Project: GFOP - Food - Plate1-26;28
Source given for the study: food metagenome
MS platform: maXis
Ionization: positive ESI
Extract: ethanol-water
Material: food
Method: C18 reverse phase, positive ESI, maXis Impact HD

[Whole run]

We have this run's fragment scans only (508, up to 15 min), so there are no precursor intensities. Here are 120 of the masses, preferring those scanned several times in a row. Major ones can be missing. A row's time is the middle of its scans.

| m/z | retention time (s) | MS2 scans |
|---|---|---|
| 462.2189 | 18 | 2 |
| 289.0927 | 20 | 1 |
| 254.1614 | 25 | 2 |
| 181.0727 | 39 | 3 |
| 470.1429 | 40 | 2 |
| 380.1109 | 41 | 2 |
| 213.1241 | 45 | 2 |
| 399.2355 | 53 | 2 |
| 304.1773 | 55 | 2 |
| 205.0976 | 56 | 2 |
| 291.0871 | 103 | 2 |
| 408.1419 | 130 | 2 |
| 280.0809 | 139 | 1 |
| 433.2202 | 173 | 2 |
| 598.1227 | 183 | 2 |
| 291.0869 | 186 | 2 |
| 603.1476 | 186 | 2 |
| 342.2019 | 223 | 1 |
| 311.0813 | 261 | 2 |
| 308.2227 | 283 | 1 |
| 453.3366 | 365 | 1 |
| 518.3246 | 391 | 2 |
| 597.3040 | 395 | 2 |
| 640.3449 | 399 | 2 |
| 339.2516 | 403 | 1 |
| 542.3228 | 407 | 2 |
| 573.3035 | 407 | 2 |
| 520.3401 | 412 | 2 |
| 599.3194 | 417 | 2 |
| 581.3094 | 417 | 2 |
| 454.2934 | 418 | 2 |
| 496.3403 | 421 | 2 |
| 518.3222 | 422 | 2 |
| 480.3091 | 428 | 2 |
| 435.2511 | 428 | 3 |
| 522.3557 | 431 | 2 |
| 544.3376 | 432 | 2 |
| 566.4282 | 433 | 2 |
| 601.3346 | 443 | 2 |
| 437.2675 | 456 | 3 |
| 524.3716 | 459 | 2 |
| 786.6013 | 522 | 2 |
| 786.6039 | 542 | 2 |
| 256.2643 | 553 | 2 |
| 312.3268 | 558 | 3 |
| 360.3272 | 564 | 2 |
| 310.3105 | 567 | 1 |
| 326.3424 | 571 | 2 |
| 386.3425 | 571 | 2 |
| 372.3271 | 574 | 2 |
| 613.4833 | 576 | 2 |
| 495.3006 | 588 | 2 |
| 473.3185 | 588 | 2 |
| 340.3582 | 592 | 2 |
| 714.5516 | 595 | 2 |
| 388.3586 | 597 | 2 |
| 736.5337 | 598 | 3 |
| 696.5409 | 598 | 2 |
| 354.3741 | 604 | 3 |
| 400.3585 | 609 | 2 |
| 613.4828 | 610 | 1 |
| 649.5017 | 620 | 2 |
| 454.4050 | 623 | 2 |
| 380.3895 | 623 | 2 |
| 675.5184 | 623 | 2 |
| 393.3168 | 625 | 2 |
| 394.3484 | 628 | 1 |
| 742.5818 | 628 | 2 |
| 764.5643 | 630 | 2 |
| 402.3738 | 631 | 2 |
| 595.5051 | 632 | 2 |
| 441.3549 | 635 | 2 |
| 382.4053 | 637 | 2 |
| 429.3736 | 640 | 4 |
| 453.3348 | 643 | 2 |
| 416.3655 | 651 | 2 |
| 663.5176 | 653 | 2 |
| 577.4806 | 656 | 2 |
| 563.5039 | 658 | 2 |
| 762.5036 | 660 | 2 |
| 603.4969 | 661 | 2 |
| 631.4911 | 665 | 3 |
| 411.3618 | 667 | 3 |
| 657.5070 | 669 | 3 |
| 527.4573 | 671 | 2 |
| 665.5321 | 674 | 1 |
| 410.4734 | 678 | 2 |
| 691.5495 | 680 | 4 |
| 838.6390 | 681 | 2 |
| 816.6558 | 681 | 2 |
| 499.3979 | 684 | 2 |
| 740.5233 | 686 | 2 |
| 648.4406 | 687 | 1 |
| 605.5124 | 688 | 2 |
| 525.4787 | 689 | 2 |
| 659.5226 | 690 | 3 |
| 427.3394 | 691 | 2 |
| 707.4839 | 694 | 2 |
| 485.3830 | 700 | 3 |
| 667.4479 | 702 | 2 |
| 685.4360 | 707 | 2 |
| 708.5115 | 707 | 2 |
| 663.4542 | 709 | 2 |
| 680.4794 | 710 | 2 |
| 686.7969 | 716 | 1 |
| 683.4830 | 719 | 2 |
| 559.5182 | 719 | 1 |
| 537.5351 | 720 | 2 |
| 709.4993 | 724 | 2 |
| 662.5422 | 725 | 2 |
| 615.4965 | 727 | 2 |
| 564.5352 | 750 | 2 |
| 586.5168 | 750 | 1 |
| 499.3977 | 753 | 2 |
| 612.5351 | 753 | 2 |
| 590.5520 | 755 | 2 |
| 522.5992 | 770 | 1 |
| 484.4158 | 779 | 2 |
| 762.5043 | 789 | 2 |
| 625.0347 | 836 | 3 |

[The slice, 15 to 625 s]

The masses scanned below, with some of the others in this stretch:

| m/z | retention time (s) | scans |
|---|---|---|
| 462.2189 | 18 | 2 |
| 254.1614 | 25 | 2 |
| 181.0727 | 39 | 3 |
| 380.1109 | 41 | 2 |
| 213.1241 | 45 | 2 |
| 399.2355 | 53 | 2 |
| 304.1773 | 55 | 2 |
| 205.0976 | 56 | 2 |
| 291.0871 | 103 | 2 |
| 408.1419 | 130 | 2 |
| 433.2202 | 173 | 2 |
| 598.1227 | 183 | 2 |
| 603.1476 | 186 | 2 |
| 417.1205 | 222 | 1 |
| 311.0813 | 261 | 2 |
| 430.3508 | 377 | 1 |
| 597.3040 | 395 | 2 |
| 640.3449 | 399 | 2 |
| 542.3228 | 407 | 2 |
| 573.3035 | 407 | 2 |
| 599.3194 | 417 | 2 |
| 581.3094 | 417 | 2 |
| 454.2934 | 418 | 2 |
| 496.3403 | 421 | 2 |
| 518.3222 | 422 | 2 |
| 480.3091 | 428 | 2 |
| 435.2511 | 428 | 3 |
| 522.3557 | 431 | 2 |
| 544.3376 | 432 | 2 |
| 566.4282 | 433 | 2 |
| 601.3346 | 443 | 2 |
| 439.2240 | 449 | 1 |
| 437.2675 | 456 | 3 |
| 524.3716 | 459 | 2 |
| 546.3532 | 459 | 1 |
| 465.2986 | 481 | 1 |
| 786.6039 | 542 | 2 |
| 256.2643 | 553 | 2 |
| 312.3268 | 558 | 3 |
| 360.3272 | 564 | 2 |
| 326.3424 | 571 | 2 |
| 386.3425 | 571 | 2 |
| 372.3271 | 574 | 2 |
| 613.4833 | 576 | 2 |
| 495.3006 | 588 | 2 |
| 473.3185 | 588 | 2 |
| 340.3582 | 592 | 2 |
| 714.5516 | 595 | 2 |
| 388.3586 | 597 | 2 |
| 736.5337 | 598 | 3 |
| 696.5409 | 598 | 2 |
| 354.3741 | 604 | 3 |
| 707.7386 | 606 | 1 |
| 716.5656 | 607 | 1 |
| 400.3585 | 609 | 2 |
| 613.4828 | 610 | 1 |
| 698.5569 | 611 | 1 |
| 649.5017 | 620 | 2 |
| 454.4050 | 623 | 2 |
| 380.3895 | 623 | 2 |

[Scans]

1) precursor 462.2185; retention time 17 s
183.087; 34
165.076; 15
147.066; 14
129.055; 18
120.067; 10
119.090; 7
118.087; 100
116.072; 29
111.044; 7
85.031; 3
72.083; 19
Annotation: Candidate ion formulas, none certain: C17H36NO13+, score 0.50. Low-mass fragments fit 120.067 C4H10NO3+, 118.087 C5H12NO2+, 116.072 C5H10NO2+.

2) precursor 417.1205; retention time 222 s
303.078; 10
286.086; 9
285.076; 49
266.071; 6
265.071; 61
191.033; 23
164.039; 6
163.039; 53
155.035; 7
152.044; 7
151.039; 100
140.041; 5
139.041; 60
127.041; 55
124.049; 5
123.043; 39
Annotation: Ion formula probably C21H21O9+.
Annotated peaks:
m/z 285.076 C16H13O5+ (loss of C5H8O4)
m/z 265.071 C13H13O6+ (loss of C8H8O3)
m/z 163.039 C9H7O3+
m/z 155.035 C7H7O4+
m/z 151.039 C8H7O3+
m/z 139.041 C7H7O3+

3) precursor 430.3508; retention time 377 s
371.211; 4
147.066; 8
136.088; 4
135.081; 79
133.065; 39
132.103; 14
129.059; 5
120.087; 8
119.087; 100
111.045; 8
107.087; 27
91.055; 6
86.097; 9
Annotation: Candidate ion formulas, none certain: C24H48NO5+, score 0.54. If C24H48NO5+: peaks explained: 147.066 C6H11O4+, 135.081 C9H11O+, 133.065 C9H9O+, 119.087 C9H11+, 111.045 C6H7O2+, 107.087 C8H11+, 91.055 C7H7+.

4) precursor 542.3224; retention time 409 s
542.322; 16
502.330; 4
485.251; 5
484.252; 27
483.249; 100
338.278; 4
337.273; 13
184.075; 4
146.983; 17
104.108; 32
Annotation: C26H50NNaO7P+; most likely C26H50NO7P as [M+Na]+. No structure assigned.
Annotated peaks:
m/z 483.249 C23H41NaO7P+ (loss of C3H9N)
m/z 337.273 C19H38NaO3+
m/z 146.983 C2H5NaO4P+
m/z 104.108 C5H14NO+

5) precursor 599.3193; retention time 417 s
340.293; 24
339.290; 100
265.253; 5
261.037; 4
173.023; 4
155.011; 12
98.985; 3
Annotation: C27H52O12P+; most likely C27H51O12P as [M+H]+. No structure assigned.
Annotated peaks:
m/z 339.290 C21H39O3+
m/z 265.253 C18H33O+
m/z 261.037 C6H14O9P+
m/z 173.023 C3H10O6P+
m/z 155.011 C3H8O5P+

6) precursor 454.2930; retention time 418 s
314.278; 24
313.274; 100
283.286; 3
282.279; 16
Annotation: Fragments are those of a lysophosphatidylethanolamine. Mass fits LPE 16:0, C21H44NO7P, as [M+H]+.
Annotated peaks:
m/z 313.274 C19H37O3+ (loss of C2H8NO4P)
m/z 282.279 C18H36NO+ (loss of C3H9O6P)

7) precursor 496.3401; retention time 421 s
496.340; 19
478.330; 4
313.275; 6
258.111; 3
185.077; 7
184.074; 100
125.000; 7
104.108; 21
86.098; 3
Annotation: Fragments are those of a lysophosphatidylcholine. Mass fits LPC 16:0, C24H50NO7P, as [M+H]+. Branching and the place of the chain on the backbone are not determined.
Annotated peaks:
m/z 496.340 C24H51NO7P+ (precursor)
m/z 478.330 C24H49NO6P+ (loss of H2O)
m/z 313.275 C19H37O3+ (loss of C5H14NO4P)
m/z 184.074 C5H15NO4P+
m/z 125.000 C2H6O4P+
m/z 104.108 C5H14NO+

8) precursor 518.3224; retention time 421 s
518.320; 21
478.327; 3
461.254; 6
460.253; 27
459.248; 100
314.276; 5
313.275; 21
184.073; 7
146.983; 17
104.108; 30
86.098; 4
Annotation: Elutes with scan 7, and together they fit one molecule, C24H50NO7P, as [M+H]+ there and [M+Na]+ here. [M+Na]+ of C24H50NO7P. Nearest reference: LPC 16:0; the fit is partial. Compound class: lysophosphatidylcholine.
Annotated peaks:
m/z 518.320 C24H50NNaO7P+ (precursor)
m/z 459.248 C21H41NaO7P+ (loss of C3H9N)
m/z 313.275 C19H37O3+
m/z 146.983 C2H5NaO4P+
m/z 104.108 C5H14NO+
m/z 86.098 C5H12N+

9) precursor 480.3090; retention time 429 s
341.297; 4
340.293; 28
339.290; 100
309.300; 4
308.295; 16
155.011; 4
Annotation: Fragments are those of a lysophosphatidylethanolamine. Mass fits LPE 18:1, C23H46NO7P, as [M+H]+. The chain is known only by its carbons and double bonds.
Annotated peaks:
m/z 339.290 C21H39O3+ (loss of C2H8NO4P)
m/z 308.295 C20H38NO+ (loss of C3H9O6P)

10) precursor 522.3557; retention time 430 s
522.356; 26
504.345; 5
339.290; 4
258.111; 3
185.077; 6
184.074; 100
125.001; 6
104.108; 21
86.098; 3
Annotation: [M+H]+ of LPC 18:1, C26H52NO7P (rule-based lipid annotation).
Annotated peaks:
m/z 522.356 C26H53NO7P+ (precursor)
m/z 504.345 C26H51NO6P+ (loss of H2O)
m/z 339.290 C21H39O3+ (loss of C5H14NO4P)
m/z 184.074 C5H15NO4P+
m/z 125.001 C2H6O4P+
m/z 104.108 C5H14NO+

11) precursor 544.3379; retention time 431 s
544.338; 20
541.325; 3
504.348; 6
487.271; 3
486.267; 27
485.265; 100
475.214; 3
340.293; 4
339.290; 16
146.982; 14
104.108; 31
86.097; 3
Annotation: Appears at about the same time as scan 10, and the two masses fit one molecule, C26H52NO7P, as [M+H]+ there and [M+Na]+ here. Level 3: C26H52NO7P | [M+Na]+ | LPC 18:1 or isomer. Class: lysophosphatidylcholine.
Annotated peaks:
m/z 485.265 C23H43NaO7P+ (loss of C3H9N)
m/z 146.982 C2H5NaO4P+
m/z 104.108 C5H14NO+
m/z 86.097 C5H12N+

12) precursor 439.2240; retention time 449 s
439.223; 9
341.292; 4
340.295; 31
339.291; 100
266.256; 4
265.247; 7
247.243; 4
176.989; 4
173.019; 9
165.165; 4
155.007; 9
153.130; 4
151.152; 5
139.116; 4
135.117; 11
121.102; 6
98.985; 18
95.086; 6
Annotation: Low-mass fragments fit 121.102 C9H13+, 95.086 C7H11+.

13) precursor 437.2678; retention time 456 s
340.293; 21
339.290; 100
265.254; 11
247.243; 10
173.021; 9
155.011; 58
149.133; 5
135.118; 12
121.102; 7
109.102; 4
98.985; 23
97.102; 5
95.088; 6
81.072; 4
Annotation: C21H41O7P, seen as [M+H]+: LPA 18:1. Belongs to lysophosphatidic acid.
Annotated peaks:
m/z 339.290 C21H39O3+ (loss of H3PO4)
m/z 265.254 C18H33O+ (loss of C3H9O6P)
m/z 247.243 C18H31+
m/z 173.021 C3H10O6P+
m/z 155.011 C3H8O5P+
m/z 149.133 C11H17+
m/z 135.118 C10H15+
m/z 121.102 C9H13+
m/z 109.102 C8H13+
m/z 98.985 H4O4P+
m/z 97.102 C7H13+

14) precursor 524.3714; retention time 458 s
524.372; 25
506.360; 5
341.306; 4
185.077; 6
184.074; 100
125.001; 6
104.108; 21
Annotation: lysophosphatidylcholine; LPC 18:0; C26H54NO7P; [M+H]+. The spectrum gives chain length, not branching or attachment site.
Annotated peaks:
m/z 524.372 C26H55NO7P+ (precursor)
m/z 184.074 C5H15NO4P+
m/z 125.001 C2H6O4P+
m/z 104.108 C5H14NO+

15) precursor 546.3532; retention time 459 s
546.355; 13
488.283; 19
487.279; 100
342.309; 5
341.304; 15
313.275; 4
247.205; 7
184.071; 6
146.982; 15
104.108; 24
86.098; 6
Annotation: Comes out with scan 14, and together they fit one molecule, C26H54NO7P, as [M+H]+ there and [M+Na]+ here. Lipid LPC 18:0 (C26H54NO7P, [M+Na]+), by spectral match. Belongs to lysophosphatidylcholine.
Annotated peaks:
m/z 546.355 C26H54NNaO7P+ (precursor)
m/z 487.279 C23H45NaO7P+ (loss of C3H9N)
m/z 146.982 C2H5NaO4P+
m/z 104.108 C5H14NO+
m/z 86.098 C5H12N+

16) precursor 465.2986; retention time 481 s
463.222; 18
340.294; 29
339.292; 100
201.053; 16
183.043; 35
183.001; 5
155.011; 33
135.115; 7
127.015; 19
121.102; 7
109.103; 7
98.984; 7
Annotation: C23H46O7P+; most likely C23H45O7P as [M+H]+. No structure assigned. Class: Glycerophospholipids.
Structure candidates for C23H45O7P [M+H]+, most likely first:
CCCCCCCCC=CCCCCCCCC(=O)OCC(O)COP(=O)(O)OCC, p=0.48
CCCCCCCCC=CCCCCCCCC(=O)OCC(O)COP(=O)(OC)OC, p=0.19
not listed, p=0.33
Annotated peaks:
m/z 339.292 C21H39O3+ (loss of C2H7O4P)
m/z 201.053 C5H14O6P+
m/z 183.043 C5H12O5P+
m/z 155.011 C3H8O5P+
m/z 127.015 C2H8O4P+
m/z 121.102 C9H13+

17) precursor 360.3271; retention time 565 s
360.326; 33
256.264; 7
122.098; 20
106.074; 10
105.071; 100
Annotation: Likely C16 0 N-Acyl 2-phenylethylamine, CCCCCCCCCCCCCCCC(=O)NCCc1ccccc1 or a close isomer (C24H41NO, [M+H]+).
Annotated peaks:
m/z 360.326 C24H42NO+ (precursor)
m/z 256.264 C16H34NO+ (loss of C8H8)
m/z 122.098 C8H12N+
m/z 105.071 C8H9+

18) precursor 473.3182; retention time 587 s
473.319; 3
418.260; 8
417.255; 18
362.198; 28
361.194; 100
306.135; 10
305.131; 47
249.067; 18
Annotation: C29H46O3P+; most likely C29H45O3P as [M+H]+. No structure assigned. Class: Benzene and substituted derivatives.
Structure candidates for C29H45O3P [M+H]+, most likely first:
CC(C)(C)c1ccc(OP(C)(=O)Oc2ccc(C(C)(C)C)cc2C(C)(C)C)c(C(C)(C)C)c1, p=0.25
bis(2,4-ditert-butylphenyl) methyl phosphite, COP(Oc1ccc(C(C)(C)C)cc1C(C)(C)C)Oc1ccc(C(C)(C)C)cc1C(C)(C)C, p=0.14
Cc1cc(C(C)(C)C)c(OP(O)Oc2ccc(C(C)(C)C)cc2C(C)(C)C)c(C(C)(C)C)c1, p=0.11
not listed, p=0.50
Annotated peaks:
m/z 473.319 C29H46O3P+ (precursor)
m/z 417.255 C25H38O3P+ (loss of C4H8)
m/z 361.194 C21H30O3P+ (loss of C8H16)
m/z 305.131 C17H22O3P+ (loss of C12H24)
m/z 249.067 C13H14O3P+

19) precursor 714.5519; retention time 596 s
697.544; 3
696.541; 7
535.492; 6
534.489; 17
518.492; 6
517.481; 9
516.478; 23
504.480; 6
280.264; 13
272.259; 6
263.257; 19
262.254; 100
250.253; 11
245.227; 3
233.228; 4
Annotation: A weak lead: HexCer 34:2;O3, C40H75NO9, [M+H]+.
Annotated peaks:
m/z 696.541 C40H74NO8+ (loss of H2O)
m/z 534.489 C34H64NO3+ (loss of C6H12O6)
m/z 504.480 C33H62NO2+
m/z 280.264 C18H34NO+
m/z 272.259 C16H34NO2+
m/z 262.254 C18H32N+
m/z 250.253 C17H32N+
m/z 233.228 C17H29+

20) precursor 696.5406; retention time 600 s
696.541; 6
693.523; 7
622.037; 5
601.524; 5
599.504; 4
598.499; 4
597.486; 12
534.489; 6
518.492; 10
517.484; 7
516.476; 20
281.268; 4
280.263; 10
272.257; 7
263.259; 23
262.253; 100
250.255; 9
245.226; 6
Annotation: Comes out with scan 19, and together they fit one molecule, C40H75NO9, as [M+H]+ there and [M+H-H2O]+ here. So this ion is probably C40H74NO8+.
Annotated peaks:
m/z 601.524 C39H69O4+ (loss of CH5NO4)
m/z 534.489 C34H64NO3+ (loss of C6H10O5)
m/z 517.484 C31H65O5+ (loss of C9H9NO3)
m/z 262.253 C18H32N+
m/z 250.255 C17H32N+
m/z 245.226 C18H29+

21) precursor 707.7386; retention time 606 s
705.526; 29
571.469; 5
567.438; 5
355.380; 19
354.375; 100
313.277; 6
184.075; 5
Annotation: Ion formula probably C46H95N2O2+. This ion alone may not settle the call.
Annotated peaks:
m/z 354.375 C23H48NO+

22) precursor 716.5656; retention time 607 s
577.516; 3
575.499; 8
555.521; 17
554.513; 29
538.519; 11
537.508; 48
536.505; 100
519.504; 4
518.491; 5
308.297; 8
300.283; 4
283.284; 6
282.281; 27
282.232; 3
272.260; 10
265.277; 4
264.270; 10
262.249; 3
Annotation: C40H78NO9+; most likely C40H77NO9 as [M+H]+. No structure assigned.
Annotated peaks:
m/z 536.505 C34H66NO3+ (loss of C6H12O6)
m/z 308.297 C20H38NO+
m/z 282.281 C18H36NO+
m/z 272.260 C16H34NO2+
m/z 264.270 C18H34N+

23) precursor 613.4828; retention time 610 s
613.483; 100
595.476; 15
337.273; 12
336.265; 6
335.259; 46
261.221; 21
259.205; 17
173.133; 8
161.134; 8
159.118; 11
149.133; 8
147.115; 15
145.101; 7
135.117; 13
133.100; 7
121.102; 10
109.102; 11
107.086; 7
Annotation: C39H65O5+; most likely C39H64O5 as [M+H]+. No structure assigned. Class: Glycerolipids.
Annotated peaks:
m/z 613.483 C39H65O5+ (precursor)
m/z 595.476 C39H63O4+ (loss of H2O)
m/z 335.259 C21H35O3+
m/z 261.221 C18H29O+
m/z 173.133 C13H17+
m/z 161.134 C12H17+
m/z 159.118 C12H15+
m/z 149.133 C11H17+
m/z 135.117 C10H15+
m/z 121.102 C9H13+
m/z 109.102 C8H13+
m/z 107.086 C8H11+

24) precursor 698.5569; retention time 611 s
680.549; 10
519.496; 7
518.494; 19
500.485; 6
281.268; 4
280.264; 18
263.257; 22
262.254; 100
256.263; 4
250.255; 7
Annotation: C40H76NO8+; most likely C40H75NO8 as [M+H]+. No structure assigned. Class: Sphingolipids.
Annotated peaks:
m/z 680.549 C40H74NO7+ (loss of H2O)
m/z 518.494 C34H64NO2+ (loss of C6H12O6)
m/z 500.485 C34H62NO+ (loss of C6H14O7)
m/z 280.264 C18H34NO+
m/z 262.254 C18H32N+
m/z 250.255 C17H32N+

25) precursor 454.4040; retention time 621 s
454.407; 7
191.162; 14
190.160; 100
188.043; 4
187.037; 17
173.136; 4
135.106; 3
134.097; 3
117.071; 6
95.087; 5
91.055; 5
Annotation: Ion formula probably C31H52NO+.
Structure candidates for C31H51NO [M+H]+, most likely first:
CCCCCCCCC=CCCCCCCCC(=O)NC(=Cc1ccccc1)CCCCC (in silico), p=0.10
not listed, p=0.90
Annotated peaks:
m/z 454.407 C31H52NO+ (precursor)
m/z 190.160 C13H20N+
m/z 117.071 C9H9+
m/z 95.087 C7H11+
m/z 91.055 C7H7+

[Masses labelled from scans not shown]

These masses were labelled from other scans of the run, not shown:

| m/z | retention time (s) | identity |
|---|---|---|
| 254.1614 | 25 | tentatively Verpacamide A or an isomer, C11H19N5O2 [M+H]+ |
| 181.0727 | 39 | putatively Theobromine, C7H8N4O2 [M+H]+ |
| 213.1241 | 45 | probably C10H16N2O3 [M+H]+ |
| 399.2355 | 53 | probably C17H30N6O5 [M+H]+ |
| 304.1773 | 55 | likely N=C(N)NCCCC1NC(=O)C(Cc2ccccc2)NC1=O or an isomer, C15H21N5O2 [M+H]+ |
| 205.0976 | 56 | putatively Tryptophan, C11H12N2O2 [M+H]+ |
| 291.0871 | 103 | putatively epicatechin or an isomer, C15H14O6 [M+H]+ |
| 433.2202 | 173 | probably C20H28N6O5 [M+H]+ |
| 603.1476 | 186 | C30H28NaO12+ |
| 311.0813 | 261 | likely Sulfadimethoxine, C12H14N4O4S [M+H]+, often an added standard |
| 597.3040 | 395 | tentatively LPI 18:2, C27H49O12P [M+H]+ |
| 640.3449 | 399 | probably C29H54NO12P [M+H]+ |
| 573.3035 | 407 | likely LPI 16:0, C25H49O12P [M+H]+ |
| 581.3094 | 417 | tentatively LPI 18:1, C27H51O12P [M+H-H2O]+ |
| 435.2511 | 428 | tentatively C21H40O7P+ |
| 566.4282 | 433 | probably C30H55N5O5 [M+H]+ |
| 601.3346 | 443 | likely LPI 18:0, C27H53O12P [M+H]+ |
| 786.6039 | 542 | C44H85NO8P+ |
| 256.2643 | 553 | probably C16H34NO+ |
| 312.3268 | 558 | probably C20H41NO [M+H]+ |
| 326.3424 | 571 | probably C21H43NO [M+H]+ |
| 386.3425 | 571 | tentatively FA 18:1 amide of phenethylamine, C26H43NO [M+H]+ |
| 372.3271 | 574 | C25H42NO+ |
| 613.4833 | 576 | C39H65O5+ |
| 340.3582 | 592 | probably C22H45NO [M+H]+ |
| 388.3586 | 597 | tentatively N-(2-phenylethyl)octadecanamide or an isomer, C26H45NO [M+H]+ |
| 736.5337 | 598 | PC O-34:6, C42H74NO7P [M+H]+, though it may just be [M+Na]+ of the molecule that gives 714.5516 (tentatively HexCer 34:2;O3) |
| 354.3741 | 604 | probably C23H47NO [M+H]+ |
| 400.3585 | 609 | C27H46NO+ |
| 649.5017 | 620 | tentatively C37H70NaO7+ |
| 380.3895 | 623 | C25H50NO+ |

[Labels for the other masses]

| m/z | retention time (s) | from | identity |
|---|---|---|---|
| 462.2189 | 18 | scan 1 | unknown |
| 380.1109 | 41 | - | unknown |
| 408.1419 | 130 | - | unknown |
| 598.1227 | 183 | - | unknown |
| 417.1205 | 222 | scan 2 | tentatively C21H21O9+ |
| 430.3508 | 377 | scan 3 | unknown |
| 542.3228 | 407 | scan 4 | probably C26H50NO7P [M+Na]+ |
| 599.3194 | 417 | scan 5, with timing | probably [M+H]+ of the molecule that gives 581.3094 (tentatively LPI 18:1) |
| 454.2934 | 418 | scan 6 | LPE 16:0, C21H44NO7P [M+H]+ |
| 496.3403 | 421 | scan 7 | LPC 16:0, C24H50NO7P [M+H]+ |
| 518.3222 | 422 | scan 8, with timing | probably [M+Na]+ of the molecule that gives 496.3403 (LPC 16:0) |
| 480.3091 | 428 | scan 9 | LPE 18:1, C23H46NO7P [M+H]+ |
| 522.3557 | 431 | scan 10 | LPC 18:1, C26H52NO7P [M+H]+ |
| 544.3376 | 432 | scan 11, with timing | probably [M+Na]+ of the molecule that gives 522.3557 (LPC 18:1) |
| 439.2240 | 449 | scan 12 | unknown |
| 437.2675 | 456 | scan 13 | putatively LPA 18:1, C21H41O7P [M+H]+ |
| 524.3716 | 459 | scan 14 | LPC 18:0, C26H54NO7P [M+H]+ |
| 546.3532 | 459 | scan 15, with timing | probably [M+Na]+ of the molecule that gives 524.3716 (LPC 18:0) |
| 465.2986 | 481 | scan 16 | probably C23H45O7P [M+H]+ |
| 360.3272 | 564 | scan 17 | likely C16 0 N-Acyl 2-phenylethylamine or an isomer, C24H41NO [M+H]+ |
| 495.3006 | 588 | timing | probably [M+Na]+ of the molecule that gives 473.3185 (C29H45O3P) |
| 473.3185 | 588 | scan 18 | probably C29H45O3P [M+H]+ |
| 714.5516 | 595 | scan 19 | tentatively HexCer 34:2;O3, C40H75NO9 [M+H]+ |
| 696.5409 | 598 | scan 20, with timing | probably [M+H-H2O]+ of the molecule that gives 714.5516 (tentatively HexCer 34:2;O3) |
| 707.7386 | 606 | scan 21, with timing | probably [2M+H]+ of the molecule that gives 354.3741 (C23H47NO) |
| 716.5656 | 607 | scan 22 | probably C40H77NO9 [M+H]+ |
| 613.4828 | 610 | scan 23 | probably C39H64O5 [M+H]+ |
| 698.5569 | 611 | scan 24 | probably C40H75NO8 [M+H]+ |
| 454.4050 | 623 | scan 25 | tentatively C31H52NO+ |

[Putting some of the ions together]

- At 417 s, 2 masses probably come from one molecule, tentatively LPI 18:1 (C27H51O12P): 581.3094 [M+H-H2O]+ and 599.3194 [M+H]+.
- At 421 s, 2 masses probably come from one molecule, LPC 16:0 (C24H50NO7P): 496.3403 [M+H]+ and 518.3222 [M+Na]+.
- At 431 s, 2 masses probably come from one molecule, LPC 18:1 (C26H52NO7P): 522.3557 [M+H]+ and 544.3376 [M+Na]+.
- At 459 s, 2 masses probably come from one molecule, LPC 18:0 (C26H54NO7P): 524.3716 [M+H]+ and 546.3532 [M+Na]+.
- At 588 s, 2 masses probably come from one molecule, C29H45O3P: 473.3185 [M+H]+ and 495.3006 [M+Na]+.
- At 595 s, 2 masses probably come from one molecule, tentatively HexCer 34:2;O3 (C40H75NO9): 714.5516 [M+H]+ and 696.5409 [M+H-H2O]+.
- At 604 s, 2 masses probably come from one molecule, C23H47NO: 354.3741 [M+H]+ and 707.7386 [2M+H]+.